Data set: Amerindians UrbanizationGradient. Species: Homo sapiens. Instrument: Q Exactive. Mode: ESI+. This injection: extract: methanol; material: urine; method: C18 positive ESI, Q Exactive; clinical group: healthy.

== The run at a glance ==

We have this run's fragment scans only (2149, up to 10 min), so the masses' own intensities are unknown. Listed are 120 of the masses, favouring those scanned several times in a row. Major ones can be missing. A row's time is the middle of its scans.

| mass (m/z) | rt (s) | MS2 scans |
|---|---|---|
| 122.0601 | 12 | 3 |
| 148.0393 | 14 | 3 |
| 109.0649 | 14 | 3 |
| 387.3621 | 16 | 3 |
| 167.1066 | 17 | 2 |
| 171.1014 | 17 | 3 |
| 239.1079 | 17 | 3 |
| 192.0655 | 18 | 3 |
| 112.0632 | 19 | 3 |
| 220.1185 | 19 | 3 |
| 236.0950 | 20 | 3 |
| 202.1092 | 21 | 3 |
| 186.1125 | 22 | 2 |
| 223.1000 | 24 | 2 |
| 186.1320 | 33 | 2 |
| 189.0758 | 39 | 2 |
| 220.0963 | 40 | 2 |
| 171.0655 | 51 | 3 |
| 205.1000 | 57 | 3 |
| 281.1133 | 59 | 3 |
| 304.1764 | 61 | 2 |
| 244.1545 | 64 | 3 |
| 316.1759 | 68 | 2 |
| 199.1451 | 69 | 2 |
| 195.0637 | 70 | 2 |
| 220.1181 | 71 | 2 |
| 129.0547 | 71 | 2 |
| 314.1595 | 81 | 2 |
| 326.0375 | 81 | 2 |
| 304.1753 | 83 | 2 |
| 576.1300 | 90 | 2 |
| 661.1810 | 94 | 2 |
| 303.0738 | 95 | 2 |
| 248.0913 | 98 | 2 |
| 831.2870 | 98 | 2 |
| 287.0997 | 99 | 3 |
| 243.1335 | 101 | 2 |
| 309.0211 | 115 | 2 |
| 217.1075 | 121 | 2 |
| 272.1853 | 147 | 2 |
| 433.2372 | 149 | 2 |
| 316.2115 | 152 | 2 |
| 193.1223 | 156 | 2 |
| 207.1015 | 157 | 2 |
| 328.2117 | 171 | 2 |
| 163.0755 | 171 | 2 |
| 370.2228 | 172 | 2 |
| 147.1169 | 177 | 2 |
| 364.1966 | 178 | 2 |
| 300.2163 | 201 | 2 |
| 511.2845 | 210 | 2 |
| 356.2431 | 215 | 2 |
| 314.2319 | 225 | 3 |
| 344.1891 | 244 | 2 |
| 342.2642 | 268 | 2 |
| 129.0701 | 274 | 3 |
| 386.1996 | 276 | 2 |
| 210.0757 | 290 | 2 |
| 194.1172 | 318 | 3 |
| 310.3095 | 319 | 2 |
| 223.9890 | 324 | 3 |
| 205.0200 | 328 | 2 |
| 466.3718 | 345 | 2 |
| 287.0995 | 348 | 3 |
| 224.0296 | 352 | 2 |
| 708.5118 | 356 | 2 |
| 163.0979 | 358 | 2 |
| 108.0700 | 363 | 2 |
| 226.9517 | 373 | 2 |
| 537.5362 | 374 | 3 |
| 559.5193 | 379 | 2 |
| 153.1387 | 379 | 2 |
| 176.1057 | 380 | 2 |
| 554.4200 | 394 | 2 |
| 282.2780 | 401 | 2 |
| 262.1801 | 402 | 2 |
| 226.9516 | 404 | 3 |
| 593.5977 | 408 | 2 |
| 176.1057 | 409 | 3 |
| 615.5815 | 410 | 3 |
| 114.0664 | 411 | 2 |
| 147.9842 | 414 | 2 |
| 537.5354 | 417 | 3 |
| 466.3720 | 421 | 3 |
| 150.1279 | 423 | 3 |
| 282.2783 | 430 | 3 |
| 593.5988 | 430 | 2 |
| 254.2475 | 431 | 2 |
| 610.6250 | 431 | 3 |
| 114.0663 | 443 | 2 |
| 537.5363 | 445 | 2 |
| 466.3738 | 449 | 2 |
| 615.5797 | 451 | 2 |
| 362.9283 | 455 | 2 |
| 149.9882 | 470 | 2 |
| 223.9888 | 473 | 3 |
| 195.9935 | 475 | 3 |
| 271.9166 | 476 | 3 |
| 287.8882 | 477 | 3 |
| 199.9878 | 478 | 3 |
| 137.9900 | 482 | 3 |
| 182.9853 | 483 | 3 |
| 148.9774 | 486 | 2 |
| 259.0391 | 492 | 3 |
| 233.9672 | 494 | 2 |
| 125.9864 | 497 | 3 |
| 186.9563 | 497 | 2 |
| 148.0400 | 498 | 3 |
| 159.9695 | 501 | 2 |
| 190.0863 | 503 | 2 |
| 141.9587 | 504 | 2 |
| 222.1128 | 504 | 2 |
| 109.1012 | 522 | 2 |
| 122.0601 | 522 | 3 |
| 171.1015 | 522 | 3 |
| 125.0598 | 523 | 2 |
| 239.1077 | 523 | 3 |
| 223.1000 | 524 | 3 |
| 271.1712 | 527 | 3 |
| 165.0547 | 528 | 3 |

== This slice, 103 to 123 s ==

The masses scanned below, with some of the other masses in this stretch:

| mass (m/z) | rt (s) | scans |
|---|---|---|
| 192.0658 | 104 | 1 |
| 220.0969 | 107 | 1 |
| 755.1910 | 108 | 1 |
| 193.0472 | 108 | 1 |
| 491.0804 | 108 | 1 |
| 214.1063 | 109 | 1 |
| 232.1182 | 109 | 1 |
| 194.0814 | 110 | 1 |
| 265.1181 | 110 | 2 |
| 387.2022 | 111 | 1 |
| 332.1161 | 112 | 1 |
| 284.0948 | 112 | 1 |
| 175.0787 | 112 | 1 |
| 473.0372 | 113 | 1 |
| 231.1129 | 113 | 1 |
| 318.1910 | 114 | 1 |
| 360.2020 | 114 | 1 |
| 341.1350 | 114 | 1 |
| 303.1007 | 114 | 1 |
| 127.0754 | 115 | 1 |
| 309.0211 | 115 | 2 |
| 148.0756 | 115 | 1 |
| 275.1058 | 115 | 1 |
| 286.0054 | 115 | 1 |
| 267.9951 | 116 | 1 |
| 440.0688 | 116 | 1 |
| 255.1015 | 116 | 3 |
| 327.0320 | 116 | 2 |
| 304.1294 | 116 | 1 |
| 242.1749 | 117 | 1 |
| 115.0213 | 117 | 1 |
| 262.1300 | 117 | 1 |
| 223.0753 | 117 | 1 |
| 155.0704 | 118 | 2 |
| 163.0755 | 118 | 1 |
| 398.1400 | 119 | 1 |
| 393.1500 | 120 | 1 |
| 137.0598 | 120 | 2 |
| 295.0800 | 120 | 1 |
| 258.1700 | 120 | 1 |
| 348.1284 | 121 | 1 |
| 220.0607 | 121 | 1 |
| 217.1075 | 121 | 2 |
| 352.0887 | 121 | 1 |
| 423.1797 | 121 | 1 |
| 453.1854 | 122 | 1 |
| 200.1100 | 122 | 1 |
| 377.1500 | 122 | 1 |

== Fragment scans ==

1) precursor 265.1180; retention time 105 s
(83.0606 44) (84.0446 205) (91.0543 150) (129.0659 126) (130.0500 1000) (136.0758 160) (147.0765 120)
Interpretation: Putatively Phenylacetylglutamine (C13H16N2O4, [M+H]+): NC(=O)CCC(NC(=O)Cc1ccccc1)C(=O)O. Belongs to Organic acids and derivatives > Carboxylic acids and derivatives.
Peak formulas, by exact mass: m/z 147.0765 C5H11N2O3+ (*NC(CCC(N)=O)C(=O)O); m/z 136.0758 C8H10NO+ (*NC(=O)Cc1ccccc1); m/z 130.0500 C5H8NO3+ (*C(CCC(N)=O)C(=O)O); m/z 129.0659 C5H9N2O2+; m/z 91.0543 C7H7+ benzyl/tropylium; m/z 84.0446 C4H6NO+; m/z 83.0606 C4H7N2+

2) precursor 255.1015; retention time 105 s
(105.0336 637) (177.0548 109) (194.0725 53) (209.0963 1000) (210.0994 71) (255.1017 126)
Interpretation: Neutral formula C16H14O3 ([M+H]+); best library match Ketoprofen, SMILES CC(C(=O)O)c1cccc(C(=O)c2ccccc2)c1.
Peak formulas, by exact mass: m/z 255.1017 C16H15O3+ precursor; m/z 209.0963 C15H13O+ (loss of CH2O2); m/z 177.0548 C10H9O3+ (*C(=O)c1cccc(C(C)C(=O)O)c1); m/z 105.0336 C7H5O+ benzoyl

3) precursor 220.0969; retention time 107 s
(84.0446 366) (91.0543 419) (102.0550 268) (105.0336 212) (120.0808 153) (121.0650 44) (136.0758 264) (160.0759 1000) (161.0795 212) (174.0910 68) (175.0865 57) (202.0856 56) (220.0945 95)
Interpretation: Ion formula C12H14NO3+; adduct and structure open. (p = 0.99).
Peak formulas, by exact mass: m/z 220.0945 C12H14NO3+ precursor; m/z 202.0856 C12H12NO2+ (loss of H2O); m/z 174.0910 C11H12NO+ (loss of CH2O2); m/z 160.0759 C10H10NO+ (loss of C2H4O2); m/z 136.0758 C8H10NO+ (loss of C4H4O2); m/z 121.0650 C8H9O+ (loss of C4H5NO2); m/z 120.0808 C8H10N+; m/z 105.0336 C7H5O+; m/z 102.0550 C4H8NO2+; m/z 91.0543 C7H7+; m/z 84.0446 C4H6NO+

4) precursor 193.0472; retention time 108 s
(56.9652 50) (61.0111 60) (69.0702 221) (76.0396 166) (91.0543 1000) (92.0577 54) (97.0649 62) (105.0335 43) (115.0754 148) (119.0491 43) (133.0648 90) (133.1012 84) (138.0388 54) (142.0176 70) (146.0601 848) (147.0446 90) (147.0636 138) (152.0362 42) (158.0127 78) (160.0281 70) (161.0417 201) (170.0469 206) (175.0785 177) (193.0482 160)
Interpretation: Ion formula C8H10NaO4+; adduct and structure open. Another ion of the same compound would help confirm this. Some main peaks are unassigned, so the spectrum may be mixed.

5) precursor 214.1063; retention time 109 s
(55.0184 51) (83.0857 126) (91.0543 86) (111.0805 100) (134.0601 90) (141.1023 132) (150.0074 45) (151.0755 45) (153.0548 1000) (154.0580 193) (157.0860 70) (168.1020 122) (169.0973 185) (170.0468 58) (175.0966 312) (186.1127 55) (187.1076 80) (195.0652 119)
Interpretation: Ion formula C10H16NO4+; adduct and structure open. (p = 1.00).
Peak formulas, by exact mass: m/z 186.1127 C9H16NO3+ (loss of CO); m/z 175.0966 C8H15O4+ (loss of C2HN); m/z 168.1020 C9H14NO2+ (loss of CH2O2); m/z 157.0860 C8H13O3+ (loss of C2H3NO); m/z 153.0548 C8H9O3+ (loss of C2H7NO); m/z 151.0755 C9H11O2+ (loss of CH5NO2); m/z 134.0601 C8H8NO+; m/z 111.0805 C7H11O+; m/z 91.0543 C7H7+; m/z 83.0857 C6H11+; m/z 55.0184 C3H3O+

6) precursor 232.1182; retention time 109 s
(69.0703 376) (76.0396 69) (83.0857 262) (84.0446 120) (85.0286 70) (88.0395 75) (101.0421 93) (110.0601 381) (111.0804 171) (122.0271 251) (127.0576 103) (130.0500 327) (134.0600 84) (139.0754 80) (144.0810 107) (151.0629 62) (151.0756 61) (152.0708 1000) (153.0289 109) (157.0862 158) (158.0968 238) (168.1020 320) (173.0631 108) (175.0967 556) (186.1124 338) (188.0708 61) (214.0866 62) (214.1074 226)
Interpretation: Likely Suberyl glycine, O=C(O)CCCCCCC(=O)NCC(=O)O (C10H17NO5, [M+H]+). (p = 0.77).
Peak formulas, by exact mass: m/z 214.1074 C10H16NO4+ (loss of H2O); m/z 186.1124 C9H16NO3+ (loss of CH2O2); m/z 175.0967 C8H15O4+ (loss of C2H3NO); m/z 168.1020 C9H14NO2+ (loss of CH2O2 + H2O); m/z 157.0862 C8H13O3+ (*C(=O)CCCCCCC(=O)O); m/z 152.0708 C8H10NO2+; m/z 151.0756 C9H11O2+; m/z 139.0754 C8H11O2+ (loss of C2H7NO3); m/z 134.0600 C8H8NO+; m/z 130.0500 C5H8NO3+ (*CCC(=O)NCC(=O)O); m/z 111.0804 C7H11O+; m/z 110.0601 C6H8NO+; m/z 88.0395 C3H6NO2+; m/z 85.0286 C4H5O2+; m/z 84.0446 C4H6NO+; m/z 83.0857 C6H11+; m/z 76.0396 C2H6NO2+; m/z 69.0703 C5H9+
Possible structures for C10H17NO5 [M+H]+ (probability): Suberyl glycine, O=C(O)CCCCCCC(=O)NCC(=O)O, p=0.77; none of these, p=0.23

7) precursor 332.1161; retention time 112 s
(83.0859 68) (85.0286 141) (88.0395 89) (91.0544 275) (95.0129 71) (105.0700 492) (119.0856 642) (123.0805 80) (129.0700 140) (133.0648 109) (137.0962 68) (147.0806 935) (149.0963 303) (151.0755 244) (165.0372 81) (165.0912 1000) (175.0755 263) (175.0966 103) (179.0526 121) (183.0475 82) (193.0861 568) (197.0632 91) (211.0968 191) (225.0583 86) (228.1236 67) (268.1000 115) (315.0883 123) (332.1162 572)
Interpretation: C14H22NO6S+; most likely C14H21NO6S as [M+H]+. No structure assigned. (p = 0.83). Likely class: Carboxylic acids and derivatives.
Peak formulas, by exact mass: m/z 332.1162 C14H22NO6S+ precursor; m/z 315.0883 C14H19O6S+ (loss of NH3); m/z 268.1000 C13H18NO3S+ (loss of CH2O2 + H2O); m/z 228.1236 C11H18NO4+; m/z 225.0583 C11H13O3S+; m/z 211.0968 C11H15O4+; m/z 197.0632 C10H13O2S+; m/z 193.0861 C11H13O3+; m/z 183.0475 C9H11O2S+; m/z 179.0526 C10H11OS+; m/z 175.0966 C8H15O4+; m/z 175.0755 C11H11O2+; m/z 165.0912 C10H13O2+; m/z 165.0372 C9H9OS+; m/z 151.0755 C9H11O2+; m/z 149.0963 C10H13O+; m/z 147.0806 C10H11O+; m/z 137.0962 C9H13O+; m/z 133.0648 C9H9O+; m/z 129.0700 C10H9+; m/z 123.0805 C8H11O+; m/z 119.0856 C9H11+; m/z 105.0700 C8H9+; m/z 95.0129 C5H3O2+; m/z 91.0544 C7H7+; m/z 88.0395 C3H6NO2+; m/z 85.0286 C4H5O2+; m/z 83.0859 C6H11+

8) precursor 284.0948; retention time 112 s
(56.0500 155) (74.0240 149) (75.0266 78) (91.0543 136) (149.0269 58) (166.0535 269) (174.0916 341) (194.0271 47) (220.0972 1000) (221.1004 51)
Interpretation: C13H18NO4S+; most likely C13H17NO4S as [M+H]+. No structure assigned. (p = 0.99). Likely class: Carboxylic acids and derivatives.
Peak formulas, by exact mass: m/z 220.0972 C12H14NO3+ (loss of CH4OS); m/z 194.0271 C9H8NO2S+ (loss of C4H10O2); m/z 174.0916 C11H12NO+; m/z 166.0535 C5H12NO3S+; m/z 149.0269 C5H9O3S+; m/z 91.0543 C7H7+; m/z 75.0266 C3H7S+; m/z 74.0240 C2H4NO2+; m/z 56.0500 C3H6N+
Possible structures for C13H17NO4S [M+H]+ (probability): 4-methylsulfinyl-2-[(2-phenylacetyl)amino]butanoic acid, CS(=O)CCC(NC(=O)Cc1ccccc1)C(=O)O (in silico), p=0.22; none of these, p=0.78

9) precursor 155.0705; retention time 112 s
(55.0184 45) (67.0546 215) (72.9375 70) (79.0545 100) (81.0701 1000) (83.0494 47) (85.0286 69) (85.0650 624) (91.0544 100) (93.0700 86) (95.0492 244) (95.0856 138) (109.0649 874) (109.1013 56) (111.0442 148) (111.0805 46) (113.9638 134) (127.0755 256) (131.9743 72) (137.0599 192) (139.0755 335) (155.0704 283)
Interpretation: Ion formula C8H11O3+; adduct and structure open. (p = 1.00).
Peak formulas, by exact mass: m/z 155.0704 C8H11O3+ precursor; m/z 137.0599 C8H9O2+ (loss of H2O); m/z 127.0755 C7H11O2+ (loss of CO); m/z 111.0805 C7H11O+ (loss of CO2); m/z 111.0442 C6H7O2+ (loss of C2H4O); m/z 109.0649 C7H9O+ (loss of CH2O2); m/z 95.0492 C6H7O+ (loss of C2H4O2); m/z 93.0700 C7H9+ (loss of CH2O3); m/z 91.0544 C7H7+ (loss of CH2O2 + H2O); m/z 85.0650 C5H9O+ (loss of C3H2O2); m/z 85.0286 C4H5O2+ (loss of C4H6O); m/z 83.0494 C5H7O+ (loss of C3H4O2); m/z 81.0701 C6H9+ (loss of C2H2O3); m/z 79.0545 C6H7+ (loss of C2H4O3); m/z 67.0546 C5H7+ (loss of C3H4O3); m/z 55.0184 C3H3O+

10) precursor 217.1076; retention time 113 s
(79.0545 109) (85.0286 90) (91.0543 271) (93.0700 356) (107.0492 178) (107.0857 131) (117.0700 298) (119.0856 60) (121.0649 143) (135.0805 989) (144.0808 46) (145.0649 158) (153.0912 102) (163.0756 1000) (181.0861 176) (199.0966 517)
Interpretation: C10H17O5+; most likely C10H16O5 as [M+H]+. No structure assigned. (p = 0.97).
Peak formulas, by exact mass: m/z 199.0966 C10H15O4+ (loss of H2O); m/z 181.0861 C10H13O3+ (loss of 2 H2O); m/z 163.0756 C10H11O2+ (loss of 3 H2O); m/z 153.0912 C9H13O2+ (loss of CH2O2 + H2O); m/z 145.0649 C10H9O+; m/z 135.0805 C9H11O+; m/z 121.0649 C8H9O+; m/z 119.0856 C9H11+; m/z 117.0700 C9H9+; m/z 107.0857 C8H11+; m/z 107.0492 C7H7O+; m/z 93.0700 C7H9+; m/z 91.0543 C7H7+; m/z 85.0286 C4H5O2+; m/z 79.0545 C6H7+

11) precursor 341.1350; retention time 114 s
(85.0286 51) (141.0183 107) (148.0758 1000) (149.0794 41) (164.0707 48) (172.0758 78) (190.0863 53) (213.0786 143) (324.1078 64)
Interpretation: C15H21N2O7+; most likely C15H17NO7 as [M+NH4]+. No structure assigned. (p = 1.00).
Peak formulas, by exact mass: m/z 324.1078 C15H18NO7+ (loss of NH3); m/z 213.0786 C13H11NO2+•; m/z 190.0863 C11H12NO2+; m/z 172.0758 C11H10NO+; m/z 164.0707 C9H10NO2+; m/z 148.0758 C9H10NO+; m/z 141.0183 C6H5O4+; m/z 85.0286 C4H5O2+

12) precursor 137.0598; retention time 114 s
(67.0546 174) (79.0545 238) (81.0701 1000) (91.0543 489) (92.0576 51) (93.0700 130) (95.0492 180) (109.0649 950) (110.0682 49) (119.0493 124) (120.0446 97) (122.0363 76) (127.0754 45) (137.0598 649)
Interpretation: Level 3: related to the [M+H]+ ion of 4-Methylcatechol, Cc1ccc(O)c(O)c1, with +C (+12.0000 Da). Formula C8H8O2, [M+H]+. The link is tentative.
Peak formulas, by exact mass: m/z 137.0598 C8H9O2+ precursor; m/z 119.0493 C8H7O+ (loss of H2O); m/z 109.0649 C7H9O+ (loss of CO); m/z 95.0492 C6H7O+ (loss of C2H2O); m/z 93.0700 C7H9+ (loss of CO2); m/z 91.0543 C7H7+ (loss of CH2O2); m/z 81.0701 C6H9+ (loss of C2O2); m/z 79.0545 C6H7+ (loss of C2H2O2); m/z 67.0546 C5H7+ (loss of C3H2O2)

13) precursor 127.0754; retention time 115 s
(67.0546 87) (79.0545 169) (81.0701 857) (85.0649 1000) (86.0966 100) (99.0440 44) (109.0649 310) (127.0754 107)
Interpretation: Losses from the precursor: H2O to 109.0649, C2H2O to 85.0649, CH2O2 to 81.0701. Fragments with one fitting formula: 81.0701 C6H9+, 79.0545 C6H7+, 67.0546 C5H7+. No formula scored well. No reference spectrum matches.

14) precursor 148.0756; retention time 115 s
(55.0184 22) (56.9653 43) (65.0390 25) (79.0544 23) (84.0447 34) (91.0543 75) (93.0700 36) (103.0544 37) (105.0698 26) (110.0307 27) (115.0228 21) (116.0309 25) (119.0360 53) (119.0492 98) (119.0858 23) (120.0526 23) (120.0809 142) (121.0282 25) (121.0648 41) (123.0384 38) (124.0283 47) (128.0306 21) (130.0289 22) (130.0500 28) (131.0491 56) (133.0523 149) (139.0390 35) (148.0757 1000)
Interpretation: Ion formula C9H10NO+; adduct and structure open. (p = 1.00).
Peak formulas, by exact mass: m/z 148.0757 C9H10NO+ precursor; m/z 133.0523 C8H7NO+•; m/z 131.0491 C9H7O+ (loss of NH3); m/z 121.0648 C8H9O+ (loss of HCN); m/z 120.0809 C8H10N+ (loss of CO); m/z 119.0492 C8H7O+ (loss of CH3N); m/z 119.0360 C7H5NO+•; m/z 105.0698 C8H9+ (loss of HNCO); m/z 103.0544 C8H7+ (loss of CH3NO); m/z 93.0700 C7H9+ (loss of C2HNO); m/z 91.0543 C7H7+ (loss of C2H3NO); m/z 84.0447 C4H6NO+ (loss of C5H4); m/z 79.0544 C6H7+ (loss of C3H3NO); m/z 65.0390 C5H5+ (loss of C4H5NO); m/z 55.0184 C3H3O+ (loss of C6H7N)

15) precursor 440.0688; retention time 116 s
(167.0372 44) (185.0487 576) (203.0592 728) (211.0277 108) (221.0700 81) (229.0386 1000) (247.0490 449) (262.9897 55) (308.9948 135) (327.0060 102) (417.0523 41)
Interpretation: No formula scored well. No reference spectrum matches.

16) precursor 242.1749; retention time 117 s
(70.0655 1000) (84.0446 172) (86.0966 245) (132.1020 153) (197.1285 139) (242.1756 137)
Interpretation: C13H24NO3+; most likely C13H23NO3 as [M+H]+. No structure assigned. (p = 0.92). Likely class: Carboxylic acids and derivatives.
Peak formulas, by exact mass: m/z 242.1756 C13H24NO3+ precursor; m/z 132.1020 C6H14NO2+; m/z 86.0966 C5H12N+; m/z 84.0446 C4H6NO+; m/z 70.0655 C4H8N+

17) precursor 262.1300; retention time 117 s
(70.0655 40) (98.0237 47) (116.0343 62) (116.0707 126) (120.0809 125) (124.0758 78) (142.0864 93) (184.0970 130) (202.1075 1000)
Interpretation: C11H20NO6+; most likely C11H19NO6 as [M+H]+. No structure assigned. (p = 0.99). Likely class: Carboxylic acids and derivatives.
Peak formulas, by exact mass: m/z 202.1075 C9H16NO4+ (loss of C2H4O2); m/z 184.0970 C9H14NO3+ (loss of C2H6O3); m/z 142.0864 C7H12NO2+; m/z 124.0758 C7H10NO+; m/z 120.0809 C8H10N+; m/z 116.0707 C5H10NO2+; m/z 116.0343 C4H6NO3+; m/z 98.0237 C4H4NO2+; m/z 70.0655 C4H8N+
Possible structures for C11H19NO6 [M+H]+ (probability): CC(=O)OCC(C)(C)C(O)C(=O)NCCC(=O)O (in silico), p=0.12; CC(=O)OC(=O)CCNC(=O)C(O)C(C)(C)CO, p=0.05; none of these, p=0.83

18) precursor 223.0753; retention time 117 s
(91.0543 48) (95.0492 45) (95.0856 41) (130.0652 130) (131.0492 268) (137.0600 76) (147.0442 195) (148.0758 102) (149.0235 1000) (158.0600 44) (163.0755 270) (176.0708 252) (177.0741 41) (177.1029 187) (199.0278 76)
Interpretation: Best ion formula, uncertain: C15H11O2+. Some main peaks are unassigned, so the spectrum may be mixed.

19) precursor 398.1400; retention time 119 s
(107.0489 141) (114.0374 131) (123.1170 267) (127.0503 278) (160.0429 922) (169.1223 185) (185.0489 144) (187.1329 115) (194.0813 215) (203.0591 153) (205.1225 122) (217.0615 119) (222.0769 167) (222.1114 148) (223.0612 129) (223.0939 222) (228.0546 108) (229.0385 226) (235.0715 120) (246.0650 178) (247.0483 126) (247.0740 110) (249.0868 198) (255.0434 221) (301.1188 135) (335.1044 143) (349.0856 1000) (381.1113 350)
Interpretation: Ion formula C17H24N3O6S+; adduct and structure open. (p = 0.97).
Peak formulas, by exact mass: m/z 381.1113 C17H21N2O6S+ (loss of NH3); m/z 349.0856 C16H17N2O5S+; m/z 335.1044 C16H19N2O4S+ (loss of CH5NO2); m/z 301.1188 C16H17N2O4+; m/z 255.0434 C10H11N2O4S+; m/z 249.0868 C12H13N2O4+; m/z 247.0740 C9H15N2O4S+; m/z 247.0483 C12H9NO5+•; m/z 246.0650 C15H8N3O+; m/z 235.0715 C11H11N2O4+; m/z 228.0546 C6H14NO6S+; m/z 223.0939 C7H15N2O6+; m/z 223.0612 C11H11O5+; m/z 222.1114 C12H16NO3+; m/z 222.0769 C11H12NO4+; m/z 217.0615 C11H9N2O3+; m/z 205.1225 C13H17O2+; m/z 203.0591 C11H9NO3+•; m/z 194.0813 C10H12NO3+; m/z 187.1329 C10H19O3+; m/z 185.0489 C5H13O5S+; m/z 169.1223 C10H17O2+; m/z 160.0429 C6H10NO2S+; m/z 127.0503 C5H7N2O2+; m/z 123.1170 C9H15+; m/z 114.0374 C5H8NS+; m/z 107.0489 C7H7O+

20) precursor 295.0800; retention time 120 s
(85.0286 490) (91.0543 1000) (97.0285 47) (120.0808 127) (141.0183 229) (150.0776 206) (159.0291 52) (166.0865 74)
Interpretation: Fragments with one fitting formula: 120.0808 C8H10N+, 91.0543 C7H7+, 85.0286 C4H5O2+. Possible markers: 91.0543 (benzyl or tropylium). No formula scored well. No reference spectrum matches.

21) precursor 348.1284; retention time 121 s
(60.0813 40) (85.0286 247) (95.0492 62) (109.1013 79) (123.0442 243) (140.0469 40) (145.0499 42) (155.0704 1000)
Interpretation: C14H22NO9+; most likely C14H18O9 as [M+NH4]+. No structure assigned. (p = 0.98).
Peak formulas, by exact mass: m/z 155.0704 C8H11O3+; m/z 145.0499 C6H9O4+; m/z 123.0442 C7H7O2+; m/z 109.1013 C8H13+; m/z 95.0492 C6H7O+; m/z 85.0286 C4H5O2+

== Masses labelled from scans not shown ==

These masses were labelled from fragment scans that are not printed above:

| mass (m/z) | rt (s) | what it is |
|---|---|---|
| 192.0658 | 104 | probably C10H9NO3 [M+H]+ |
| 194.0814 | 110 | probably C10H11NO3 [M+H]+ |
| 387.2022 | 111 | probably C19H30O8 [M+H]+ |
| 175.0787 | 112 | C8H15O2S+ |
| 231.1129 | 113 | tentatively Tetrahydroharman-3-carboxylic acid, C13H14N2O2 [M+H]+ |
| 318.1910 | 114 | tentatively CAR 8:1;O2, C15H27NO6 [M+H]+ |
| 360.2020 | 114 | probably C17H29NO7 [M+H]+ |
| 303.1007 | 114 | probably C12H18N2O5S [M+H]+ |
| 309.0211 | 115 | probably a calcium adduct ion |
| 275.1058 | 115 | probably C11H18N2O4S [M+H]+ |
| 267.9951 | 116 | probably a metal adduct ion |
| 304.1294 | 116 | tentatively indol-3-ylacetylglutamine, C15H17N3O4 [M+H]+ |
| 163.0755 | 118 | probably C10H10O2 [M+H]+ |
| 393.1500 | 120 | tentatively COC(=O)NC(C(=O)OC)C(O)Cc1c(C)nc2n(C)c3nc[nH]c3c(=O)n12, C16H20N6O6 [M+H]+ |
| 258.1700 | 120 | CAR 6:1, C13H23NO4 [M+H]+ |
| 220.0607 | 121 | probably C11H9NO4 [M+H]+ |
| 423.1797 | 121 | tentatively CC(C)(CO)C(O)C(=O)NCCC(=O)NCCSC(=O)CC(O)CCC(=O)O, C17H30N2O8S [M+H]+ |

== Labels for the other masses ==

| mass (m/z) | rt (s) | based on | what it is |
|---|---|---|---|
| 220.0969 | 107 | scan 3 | C12H14NO3+ |
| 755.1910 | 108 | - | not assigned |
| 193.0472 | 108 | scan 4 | probably C8H10NaO4+ (the spectrum may be mixed) |
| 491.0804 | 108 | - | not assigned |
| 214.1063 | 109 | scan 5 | C10H16NO4+ |
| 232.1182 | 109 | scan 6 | likely Suberyl glycine, C10H17NO5 [M+H]+ |
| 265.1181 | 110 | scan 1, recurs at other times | putatively Phenylacetylglutamine, C13H16N2O4 [M+H]+ (perhaps background, or a peak's tail) |
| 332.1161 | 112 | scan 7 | probably C14H21NO6S [M+H]+ |
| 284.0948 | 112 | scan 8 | probably C13H17NO4S [M+H]+ |
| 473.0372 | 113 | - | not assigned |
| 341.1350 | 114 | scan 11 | probably C15H17NO7 [M+NH4]+ |
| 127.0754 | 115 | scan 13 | not assigned |
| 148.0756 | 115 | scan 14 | C9H10NO+ |
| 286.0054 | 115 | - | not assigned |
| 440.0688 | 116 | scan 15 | not assigned |
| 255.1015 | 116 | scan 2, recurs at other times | putatively Ketoprofen, C16H14O3 [M+H]+ (perhaps background, or a peak's tail) |
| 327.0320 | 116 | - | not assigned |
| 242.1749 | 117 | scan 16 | probably C13H23NO3 [M+H]+ |
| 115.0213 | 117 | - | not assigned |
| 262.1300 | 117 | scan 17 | probably C11H19NO6 [M+H]+ |
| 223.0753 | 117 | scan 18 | tentatively C15H11O2+ (the spectrum may be mixed) |
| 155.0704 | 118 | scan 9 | C8H11O3+ |
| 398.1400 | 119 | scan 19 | C17H24N3O6S+ |
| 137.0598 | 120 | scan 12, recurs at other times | probably C8H8O2 [M+H]+ (perhaps background, or a peak's tail) |
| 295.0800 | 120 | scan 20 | not assigned |
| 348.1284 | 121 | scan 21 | probably C14H18O9 [M+NH4]+ |
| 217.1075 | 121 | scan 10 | probably C10H16O5 [M+H]+ |
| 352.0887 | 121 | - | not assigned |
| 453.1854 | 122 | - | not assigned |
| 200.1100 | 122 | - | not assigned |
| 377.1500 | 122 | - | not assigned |